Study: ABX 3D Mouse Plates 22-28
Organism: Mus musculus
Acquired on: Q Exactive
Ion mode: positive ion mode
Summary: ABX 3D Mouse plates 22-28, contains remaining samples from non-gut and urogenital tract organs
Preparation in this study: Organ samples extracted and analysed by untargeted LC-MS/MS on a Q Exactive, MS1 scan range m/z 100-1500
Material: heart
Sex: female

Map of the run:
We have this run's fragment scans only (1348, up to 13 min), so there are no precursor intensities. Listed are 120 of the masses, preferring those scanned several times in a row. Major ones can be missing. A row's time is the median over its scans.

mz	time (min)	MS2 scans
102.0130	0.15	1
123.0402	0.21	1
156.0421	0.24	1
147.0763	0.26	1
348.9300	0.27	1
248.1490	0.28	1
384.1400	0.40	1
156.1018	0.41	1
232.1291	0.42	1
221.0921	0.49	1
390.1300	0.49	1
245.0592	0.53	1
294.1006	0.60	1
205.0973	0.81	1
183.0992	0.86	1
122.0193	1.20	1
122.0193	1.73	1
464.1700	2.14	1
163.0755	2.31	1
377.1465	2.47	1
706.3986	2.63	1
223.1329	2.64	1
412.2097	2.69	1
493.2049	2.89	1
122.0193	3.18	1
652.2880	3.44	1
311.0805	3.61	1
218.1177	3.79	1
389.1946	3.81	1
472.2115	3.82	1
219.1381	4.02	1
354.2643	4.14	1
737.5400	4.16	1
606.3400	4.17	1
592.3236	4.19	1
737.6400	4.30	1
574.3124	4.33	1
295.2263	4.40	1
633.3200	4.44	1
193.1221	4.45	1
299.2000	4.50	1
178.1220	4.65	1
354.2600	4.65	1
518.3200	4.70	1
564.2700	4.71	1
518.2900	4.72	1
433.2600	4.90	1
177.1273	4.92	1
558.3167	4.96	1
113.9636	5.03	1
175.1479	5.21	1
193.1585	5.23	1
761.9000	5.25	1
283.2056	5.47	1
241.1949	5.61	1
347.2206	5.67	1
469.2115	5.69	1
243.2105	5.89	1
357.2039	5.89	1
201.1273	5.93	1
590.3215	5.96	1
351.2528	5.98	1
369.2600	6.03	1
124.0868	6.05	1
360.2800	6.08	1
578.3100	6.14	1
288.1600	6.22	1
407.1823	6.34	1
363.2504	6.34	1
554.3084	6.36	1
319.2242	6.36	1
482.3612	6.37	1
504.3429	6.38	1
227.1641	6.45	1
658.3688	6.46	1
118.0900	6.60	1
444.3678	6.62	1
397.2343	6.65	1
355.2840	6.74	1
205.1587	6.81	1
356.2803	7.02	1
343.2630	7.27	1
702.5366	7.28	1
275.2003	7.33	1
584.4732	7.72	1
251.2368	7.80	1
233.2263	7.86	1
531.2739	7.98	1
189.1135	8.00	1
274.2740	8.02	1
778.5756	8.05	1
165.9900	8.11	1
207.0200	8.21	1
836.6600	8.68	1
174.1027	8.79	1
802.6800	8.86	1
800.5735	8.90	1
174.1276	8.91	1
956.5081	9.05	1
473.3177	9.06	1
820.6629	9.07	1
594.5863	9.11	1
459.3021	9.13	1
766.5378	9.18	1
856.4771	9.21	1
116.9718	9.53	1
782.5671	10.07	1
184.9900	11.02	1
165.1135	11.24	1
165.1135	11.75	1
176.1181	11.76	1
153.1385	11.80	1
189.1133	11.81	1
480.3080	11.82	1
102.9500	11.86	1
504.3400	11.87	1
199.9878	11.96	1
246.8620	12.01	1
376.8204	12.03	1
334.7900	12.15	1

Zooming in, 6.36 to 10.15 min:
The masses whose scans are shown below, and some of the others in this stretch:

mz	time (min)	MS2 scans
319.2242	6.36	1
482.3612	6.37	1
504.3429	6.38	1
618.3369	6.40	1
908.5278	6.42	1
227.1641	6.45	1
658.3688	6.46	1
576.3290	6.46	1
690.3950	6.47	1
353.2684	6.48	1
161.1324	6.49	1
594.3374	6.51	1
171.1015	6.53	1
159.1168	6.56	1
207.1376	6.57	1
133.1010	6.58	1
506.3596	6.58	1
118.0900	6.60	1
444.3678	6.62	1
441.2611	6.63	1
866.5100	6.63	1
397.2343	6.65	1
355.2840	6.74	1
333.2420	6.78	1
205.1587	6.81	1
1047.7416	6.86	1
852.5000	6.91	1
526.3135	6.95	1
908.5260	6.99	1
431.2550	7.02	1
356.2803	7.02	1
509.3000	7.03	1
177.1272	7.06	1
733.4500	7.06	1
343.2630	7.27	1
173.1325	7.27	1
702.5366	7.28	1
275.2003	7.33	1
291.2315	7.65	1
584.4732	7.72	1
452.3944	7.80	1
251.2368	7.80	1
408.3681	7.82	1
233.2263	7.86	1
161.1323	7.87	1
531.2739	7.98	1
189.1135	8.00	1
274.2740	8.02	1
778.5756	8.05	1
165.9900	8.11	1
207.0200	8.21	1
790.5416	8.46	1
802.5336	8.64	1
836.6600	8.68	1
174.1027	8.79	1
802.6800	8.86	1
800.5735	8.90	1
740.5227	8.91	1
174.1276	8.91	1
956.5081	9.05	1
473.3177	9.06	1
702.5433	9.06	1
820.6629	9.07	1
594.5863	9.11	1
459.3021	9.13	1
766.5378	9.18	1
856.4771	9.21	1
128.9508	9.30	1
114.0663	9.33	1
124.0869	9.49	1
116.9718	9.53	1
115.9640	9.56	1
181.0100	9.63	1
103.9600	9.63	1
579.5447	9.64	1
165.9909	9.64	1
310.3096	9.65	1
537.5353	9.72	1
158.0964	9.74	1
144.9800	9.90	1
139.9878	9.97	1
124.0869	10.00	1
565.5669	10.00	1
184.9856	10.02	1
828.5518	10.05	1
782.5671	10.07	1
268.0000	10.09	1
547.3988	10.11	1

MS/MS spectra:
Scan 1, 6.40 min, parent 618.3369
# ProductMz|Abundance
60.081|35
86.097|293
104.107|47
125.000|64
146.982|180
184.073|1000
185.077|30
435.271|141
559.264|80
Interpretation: The ion is C28H54NNaO10P+. Likely class: Glycerophospholipids.
Peaks:
86.097 = C5H12N+
104.107 = C5H14NO+
146.982 = C2H5NaO4P+
435.271 = C23H40NaO6+ loss of C5H14NO4P
559.264 = C25H45NaO10P+ loss of C3H9N

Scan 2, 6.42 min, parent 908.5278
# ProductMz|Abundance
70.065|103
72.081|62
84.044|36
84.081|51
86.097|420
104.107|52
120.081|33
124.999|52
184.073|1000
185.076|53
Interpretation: Fragments with one fitting formula: 104.107 C5H14NO+, 86.097 C5H12N+, 84.081 C5H10N+, 72.081 C4H10N+, 70.065 C4H8N+.

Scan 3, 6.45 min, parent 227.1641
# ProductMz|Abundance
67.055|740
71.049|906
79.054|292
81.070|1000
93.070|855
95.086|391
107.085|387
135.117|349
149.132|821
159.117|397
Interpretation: Level 3: related to the [M+H-H2O]+ ion of Dodecanedioic acid, O=C(O)CCCCCCCCCCC(=O)O, with +CH2 (+14.0157 Da). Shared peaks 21, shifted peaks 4. That gives C13H23O3+. Treat the relationship as a lead only.
Peaks:
67.055 = C5H7+ loss of C8H16O3
71.049 = C4H7O+ loss of C9H16O2
79.054 = C6H7+ loss of C7H16O3
81.070 = C6H9+ loss of C7H14O3
93.070 = C7H9+ loss of C6H14O3
95.086 = C7H11+ loss of C6H12O3
107.085 = C8H11+ loss of C5H12O3
135.117 = C10H15+ loss of C3H8O3
149.132 = C11H17+ loss of C2H6O3
159.117 = C12H15+

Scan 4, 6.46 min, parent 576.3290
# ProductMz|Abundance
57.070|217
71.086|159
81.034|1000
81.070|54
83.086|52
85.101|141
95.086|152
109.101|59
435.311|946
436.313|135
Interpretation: The ion is C28H51NO9P+. Likely class: Glycerophospholipids.
Peaks:
57.070 = C4H9+
71.086 = C5H11+
81.034 = C5H5O+
81.070 = C6H9+
83.086 = C6H11+
85.101 = C6H13+
95.086 = C7H11+
109.101 = C8H13+
435.311 = C26H43O5+ loss of C2H8NO4P

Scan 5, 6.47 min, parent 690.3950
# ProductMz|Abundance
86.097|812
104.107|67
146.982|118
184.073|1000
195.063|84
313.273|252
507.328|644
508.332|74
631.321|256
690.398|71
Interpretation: The ion is C32H62NNaO11P+. Likely class: Glycerophospholipids.
Peaks:
86.097 = C5H12N+
104.107 = C5H14NO+
146.982 = C2H5NaO4P+
195.063 = C8H12NaO4+
313.273 = C19H37O3+
507.328 = C27H48NaO7+ loss of C5H14NO4P
631.321 = C29H53NaO11P+ loss of C3H9N
690.398 = C32H62NNaO11P+ precursor

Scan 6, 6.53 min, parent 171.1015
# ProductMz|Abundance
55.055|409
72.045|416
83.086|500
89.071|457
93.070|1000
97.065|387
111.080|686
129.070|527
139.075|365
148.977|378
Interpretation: C9H15O3+; most likely C9H14O3 as [M+H]+. No structure assigned.
Peaks:
55.055 = C4H7+ loss of C5H8O3
83.086 = C6H11+ loss of C3H4O3
93.070 = C7H9+ loss of C2H6O3
97.065 = C6H9O+ loss of C3H6O2
111.080 = C7H11O+ loss of C2H4O2
139.075 = C8H11O2+ loss of CH4O

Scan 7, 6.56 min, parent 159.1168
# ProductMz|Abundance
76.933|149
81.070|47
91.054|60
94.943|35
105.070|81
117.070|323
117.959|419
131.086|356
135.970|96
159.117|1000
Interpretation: The ion is C12H15+.
Peaks:
81.070 = C6H9+ loss of C6H6
91.054 = C7H7+ loss of C5H8
105.070 = C8H9+ loss of C4H6
117.070 = C9H9+ loss of C3H6
131.086 = C10H11+ loss of C2H4
159.117 = C12H15+ precursor

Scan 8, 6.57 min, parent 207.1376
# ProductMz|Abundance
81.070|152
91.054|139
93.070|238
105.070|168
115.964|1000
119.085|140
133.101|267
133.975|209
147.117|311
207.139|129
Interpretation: Tentative composition C13H19O2+.
Peaks:
81.070 = C6H9+ loss of C7H10O2
91.054 = C7H7+ loss of C6H12O2
93.070 = C7H9+ loss of C6H10O2
105.070 = C8H9+ loss of C5H10O2
119.085 = C9H11+ loss of C4H8O2
133.101 = C10H13+ loss of C3H6O2
147.117 = C11H15+ loss of C2H4O2
207.139 = C13H19O2+ precursor

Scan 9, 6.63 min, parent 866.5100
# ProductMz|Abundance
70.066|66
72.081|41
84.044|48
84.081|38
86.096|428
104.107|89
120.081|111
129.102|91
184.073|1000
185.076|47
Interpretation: Fragments with one fitting formula: 129.102 C6H13N2O+, 120.081 C8H10N+, 104.107 C5H14NO+, 86.096 C5H12N+, 70.066 C4H8N+.

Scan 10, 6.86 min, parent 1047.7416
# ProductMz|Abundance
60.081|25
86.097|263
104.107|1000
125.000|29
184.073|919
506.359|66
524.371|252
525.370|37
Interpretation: Fragments with one fitting formula: 104.107 C5H14NO+, 86.097 C5H12N+. Commonly read as 104.107 (choline), though other structures fit.

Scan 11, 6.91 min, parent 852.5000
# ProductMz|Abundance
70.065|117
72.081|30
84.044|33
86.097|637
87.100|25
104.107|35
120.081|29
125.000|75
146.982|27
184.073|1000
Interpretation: Fragments with one fitting formula: 86.097 C5H12N+, 70.065 C4H8N+.

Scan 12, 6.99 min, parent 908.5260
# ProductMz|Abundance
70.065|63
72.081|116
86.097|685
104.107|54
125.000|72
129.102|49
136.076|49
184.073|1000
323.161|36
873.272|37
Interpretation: Fragments with one fitting formula: 104.107 C5H14NO+, 86.097 C5H12N+, 72.081 C4H10N+, 70.065 C4H8N+.

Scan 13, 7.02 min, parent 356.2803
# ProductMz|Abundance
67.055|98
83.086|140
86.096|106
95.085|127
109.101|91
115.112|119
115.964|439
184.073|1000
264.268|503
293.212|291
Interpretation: Fragments with one fitting formula: 115.112 C7H15O+, 109.101 C8H13+, 95.085 C7H11+, 86.096 C5H12N+, 83.086 C6H11+, 67.055 C5H7+.

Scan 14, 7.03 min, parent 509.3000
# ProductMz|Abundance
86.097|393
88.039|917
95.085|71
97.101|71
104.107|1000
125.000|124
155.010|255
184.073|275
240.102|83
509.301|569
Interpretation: Fragments with one fitting formula: 104.107 C5H14NO+, 97.101 C7H13+, 95.085 C7H11+, 88.039 C3H6NO2+, 86.097 C5H12N+. Commonly read as 104.107 (choline), though other structures fit.

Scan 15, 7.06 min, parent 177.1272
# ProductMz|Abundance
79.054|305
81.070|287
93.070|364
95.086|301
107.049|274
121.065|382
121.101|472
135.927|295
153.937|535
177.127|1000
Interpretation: The ion is C12H17O+.
Peaks:
79.054 = C6H7+ loss of C6H10O
81.070 = C6H9+ loss of C6H8O
93.070 = C7H9+ loss of C5H8O
95.086 = C7H11+ loss of C5H6O
107.049 = C7H7O+ loss of C5H10
121.065 = C8H9O+ loss of C4H8
121.101 = C9H13+ loss of C3H4O
177.127 = C12H17O+ precursor

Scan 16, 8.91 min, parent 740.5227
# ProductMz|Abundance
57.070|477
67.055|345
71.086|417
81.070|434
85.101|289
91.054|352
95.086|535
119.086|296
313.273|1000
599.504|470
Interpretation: PE 36:4, C41H74NO8P, [M+H]+; phosphatidylethanolamine by its class-specific fragments.
Peaks:
57.070 = C4H9+
67.055 = C5H7+
71.086 = C5H11+
81.070 = C6H9+
85.101 = C6H13+
91.054 = C7H7+
95.086 = C7H11+
119.086 = C9H11+
313.273 = C19H37O3+
599.504 = C39H67O4+ loss of C2H8NO4P

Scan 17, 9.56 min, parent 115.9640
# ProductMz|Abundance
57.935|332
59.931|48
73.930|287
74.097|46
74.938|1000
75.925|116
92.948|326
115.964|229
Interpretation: Likely inorganic or metal-containing ion.

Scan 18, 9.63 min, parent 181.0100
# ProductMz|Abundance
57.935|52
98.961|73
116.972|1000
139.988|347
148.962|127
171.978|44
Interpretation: Likely inorganic or metal-containing ion.

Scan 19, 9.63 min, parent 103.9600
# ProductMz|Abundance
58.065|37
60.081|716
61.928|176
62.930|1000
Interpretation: Likely inorganic or metal-containing ion. This scan alone may not settle the call.

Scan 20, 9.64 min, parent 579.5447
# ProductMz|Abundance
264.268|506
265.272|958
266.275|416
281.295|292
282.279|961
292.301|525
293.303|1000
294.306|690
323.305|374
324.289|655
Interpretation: C36H71N2O3+; most likely C36H70N2O3 as [M+H]+. No structure assigned. This scan alone may not settle the call.
Chance of each structure for C36H70N2O3 [M+H]+:
CCCCCCCCCCCCCCCC(=O)NCCN(C(C)=O)C(=O)CCCCCCCCCCCCCCC (in silico) 10%
something else 90%
Peaks:
264.268 = C18H34N+
281.295 = C18H37N2+
282.279 = C18H36NO+
292.301 = C20H38N+
323.305 = C20H39N2O+
324.289 = C20H38NO2+

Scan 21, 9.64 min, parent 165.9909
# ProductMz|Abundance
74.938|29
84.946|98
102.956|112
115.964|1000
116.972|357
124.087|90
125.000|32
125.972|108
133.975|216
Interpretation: Likely inorganic or metal-containing ion.

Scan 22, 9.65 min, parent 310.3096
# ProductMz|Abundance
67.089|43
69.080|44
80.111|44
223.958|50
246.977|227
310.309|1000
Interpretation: Tentative composition C20H40NO+. May be an in-source fragment.

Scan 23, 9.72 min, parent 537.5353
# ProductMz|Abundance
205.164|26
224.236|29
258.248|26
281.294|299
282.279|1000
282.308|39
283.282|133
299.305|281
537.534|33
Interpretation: Tentatively N-[2-(hexadecanoylamino)ethyl]hexadecanamide, CCCCCCCCCCCCCCCC(=O)NCCNC(=O)CCCCCCCCCCCCCCC or a related isomer (C34H68N2O2, [M+H]+). Likely class: Fatty Acyls.
Peaks:
282.279 = C18H36NO+
299.305 = C18H39N2O+
537.534 = C34H69N2O2+ precursor

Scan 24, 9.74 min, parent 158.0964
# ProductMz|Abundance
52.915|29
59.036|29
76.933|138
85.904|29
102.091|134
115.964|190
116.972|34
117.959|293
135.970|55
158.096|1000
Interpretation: Likely inorganic or metal-containing ion.

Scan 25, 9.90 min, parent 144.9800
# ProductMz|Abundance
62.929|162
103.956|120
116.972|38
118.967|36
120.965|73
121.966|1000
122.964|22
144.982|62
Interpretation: Likely inorganic or metal-containing ion.

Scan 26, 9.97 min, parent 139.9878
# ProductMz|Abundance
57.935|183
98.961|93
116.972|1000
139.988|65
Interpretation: Likely inorganic or metal-containing ion.

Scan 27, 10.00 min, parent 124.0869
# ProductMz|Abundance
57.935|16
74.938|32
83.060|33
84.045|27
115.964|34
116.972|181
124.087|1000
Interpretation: Likely inorganic or metal-containing ion.

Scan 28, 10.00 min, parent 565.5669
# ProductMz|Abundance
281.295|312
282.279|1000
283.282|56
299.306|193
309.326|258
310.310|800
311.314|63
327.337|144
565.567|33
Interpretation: [M+H]+ of C36H72N2O2; probably N-[2-(hexadecanoylamino)ethyl]octadecanamide, CCCCCCCCCCCCCCCCCC(=O)NCCNC(=O)CCCCCCCCCCCCCCC or a near isomer. Likely class: Fatty Acyls.
Peaks:
281.295 = C18H37N2+
282.279 = C18H36NO+
299.306 = C18H39N2O+
309.326 = C20H41N2+
310.310 = C20H40NO+
327.337 = C20H43N2O+
565.567 = C36H73N2O2+ precursor

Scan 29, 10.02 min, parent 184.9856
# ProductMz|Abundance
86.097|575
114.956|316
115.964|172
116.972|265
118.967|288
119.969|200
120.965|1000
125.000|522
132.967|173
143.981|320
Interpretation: Likely inorganic or metal-containing ion.

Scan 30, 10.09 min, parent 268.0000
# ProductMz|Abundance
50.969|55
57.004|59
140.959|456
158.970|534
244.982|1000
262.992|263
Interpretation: Likely inorganic or metal-containing ion.

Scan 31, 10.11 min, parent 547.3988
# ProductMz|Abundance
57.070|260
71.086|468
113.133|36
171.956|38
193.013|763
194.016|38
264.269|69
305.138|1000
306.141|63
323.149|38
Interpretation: C33H55O6+; most likely C33H54O6 as [M+H]+. No structure assigned. Likely class: Benzene and substituted derivatives.
Peaks:
57.070 = C4H9+
71.086 = C5H11+
193.013 = C9H5O5+
305.138 = C17H21O5+

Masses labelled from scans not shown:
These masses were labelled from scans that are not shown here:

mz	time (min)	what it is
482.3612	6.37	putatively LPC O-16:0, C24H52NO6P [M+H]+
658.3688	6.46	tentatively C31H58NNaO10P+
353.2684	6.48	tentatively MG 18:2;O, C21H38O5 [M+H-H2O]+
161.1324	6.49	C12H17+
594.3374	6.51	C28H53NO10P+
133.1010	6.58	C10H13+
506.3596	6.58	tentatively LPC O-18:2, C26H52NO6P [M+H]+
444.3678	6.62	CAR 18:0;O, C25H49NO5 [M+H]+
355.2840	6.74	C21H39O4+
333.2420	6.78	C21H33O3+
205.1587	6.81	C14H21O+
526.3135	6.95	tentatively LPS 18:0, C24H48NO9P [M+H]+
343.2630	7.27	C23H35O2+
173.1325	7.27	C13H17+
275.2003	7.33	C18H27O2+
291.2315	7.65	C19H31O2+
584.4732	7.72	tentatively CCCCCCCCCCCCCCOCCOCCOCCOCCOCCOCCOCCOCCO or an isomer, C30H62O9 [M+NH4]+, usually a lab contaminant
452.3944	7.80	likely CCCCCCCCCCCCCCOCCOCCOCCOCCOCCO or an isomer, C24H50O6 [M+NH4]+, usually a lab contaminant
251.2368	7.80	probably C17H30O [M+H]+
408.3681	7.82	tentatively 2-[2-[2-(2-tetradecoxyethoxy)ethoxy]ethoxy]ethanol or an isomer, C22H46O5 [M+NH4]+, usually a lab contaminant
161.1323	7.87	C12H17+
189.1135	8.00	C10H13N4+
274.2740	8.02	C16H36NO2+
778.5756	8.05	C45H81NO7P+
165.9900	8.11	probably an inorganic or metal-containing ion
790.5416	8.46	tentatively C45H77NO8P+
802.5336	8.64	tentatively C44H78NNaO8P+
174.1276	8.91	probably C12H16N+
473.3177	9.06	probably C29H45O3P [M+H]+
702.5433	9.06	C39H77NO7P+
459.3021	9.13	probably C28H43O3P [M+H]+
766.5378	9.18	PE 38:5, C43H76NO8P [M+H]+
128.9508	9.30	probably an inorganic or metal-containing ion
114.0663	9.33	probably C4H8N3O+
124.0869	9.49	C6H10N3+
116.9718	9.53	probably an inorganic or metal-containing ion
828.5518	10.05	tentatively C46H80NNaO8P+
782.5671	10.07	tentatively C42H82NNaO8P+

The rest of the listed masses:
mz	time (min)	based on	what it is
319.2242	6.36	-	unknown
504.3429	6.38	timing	probably [M+Na]+ of the molecule that gives 482.3612 (putatively LPC O-16:0)
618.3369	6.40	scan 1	C28H54NNaO10P+
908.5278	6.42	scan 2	unknown
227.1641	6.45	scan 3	C13H23O3+
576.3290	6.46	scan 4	C28H51NO9P+
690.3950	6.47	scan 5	C32H62NNaO11P+
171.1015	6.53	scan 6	probably C9H14O3 [M+H]+
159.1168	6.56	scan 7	C12H15+
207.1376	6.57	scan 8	tentatively C13H19O2+
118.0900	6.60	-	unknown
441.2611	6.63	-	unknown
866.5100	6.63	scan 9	unknown
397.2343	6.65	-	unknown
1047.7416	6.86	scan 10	unknown
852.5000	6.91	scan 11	unknown
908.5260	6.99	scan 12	unknown
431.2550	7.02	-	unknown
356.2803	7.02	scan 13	unknown
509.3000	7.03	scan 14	unknown
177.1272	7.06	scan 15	C12H17O+
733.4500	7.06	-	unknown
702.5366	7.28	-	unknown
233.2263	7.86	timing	probably [M+H-H2O]+ of the molecule that gives 251.2368 (C17H30O)
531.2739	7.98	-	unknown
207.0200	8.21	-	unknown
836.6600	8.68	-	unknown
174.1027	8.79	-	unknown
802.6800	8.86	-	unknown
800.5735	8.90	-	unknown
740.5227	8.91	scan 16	PE 36:4, C41H74NO8P [M+H]+
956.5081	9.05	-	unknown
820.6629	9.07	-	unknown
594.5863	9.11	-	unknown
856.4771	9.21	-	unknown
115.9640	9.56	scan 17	probably an inorganic or metal-containing ion
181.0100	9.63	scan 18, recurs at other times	probably an inorganic or metal-containing ion (perhaps background, or a peak's tail)
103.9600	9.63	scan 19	probably an inorganic or metal-containing ion
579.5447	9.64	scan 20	probably C36H70N2O3 [M+H]+
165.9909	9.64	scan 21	probably an inorganic or metal-containing ion
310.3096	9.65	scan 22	tentatively C20H40NO+
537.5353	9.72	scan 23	tentatively N-[2-(hexadecanoylamino)ethyl]hexadecanamide or an isomer, C34H68N2O2 [M+H]+, usually a lab contaminant
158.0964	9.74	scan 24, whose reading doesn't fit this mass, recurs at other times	unknown (perhaps background, or a peak's tail)
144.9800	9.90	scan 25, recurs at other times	probably an inorganic or metal-containing ion (perhaps background, or a peak's tail)
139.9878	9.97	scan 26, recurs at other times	probably an inorganic or metal-containing ion (perhaps background, or a peak's tail)
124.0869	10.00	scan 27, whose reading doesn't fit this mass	unknown
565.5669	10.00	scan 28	likely N-[2-(hexadecanoylamino)ethyl]octadecanamide or an isomer, C36H72N2O2 [M+H]+, usually a lab contaminant
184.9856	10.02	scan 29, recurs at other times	probably an inorganic or metal-containing ion (perhaps background, or a peak's tail)
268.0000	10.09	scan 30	probably an inorganic or metal-containing ion
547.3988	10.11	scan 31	probably C33H54O6 [M+H]+

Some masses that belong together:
- At 6.37 min, 2 masses probably come from one molecule, putatively LPC O-16:0 (C24H52NO6P): 482.3612 [M+H]+ and 504.3429 [M+Na]+.
- At 7.80 min, 2 masses probably come from one molecule, C17H30O: 251.2368 [M+H]+ and 233.2263 [M+H-H2O]+.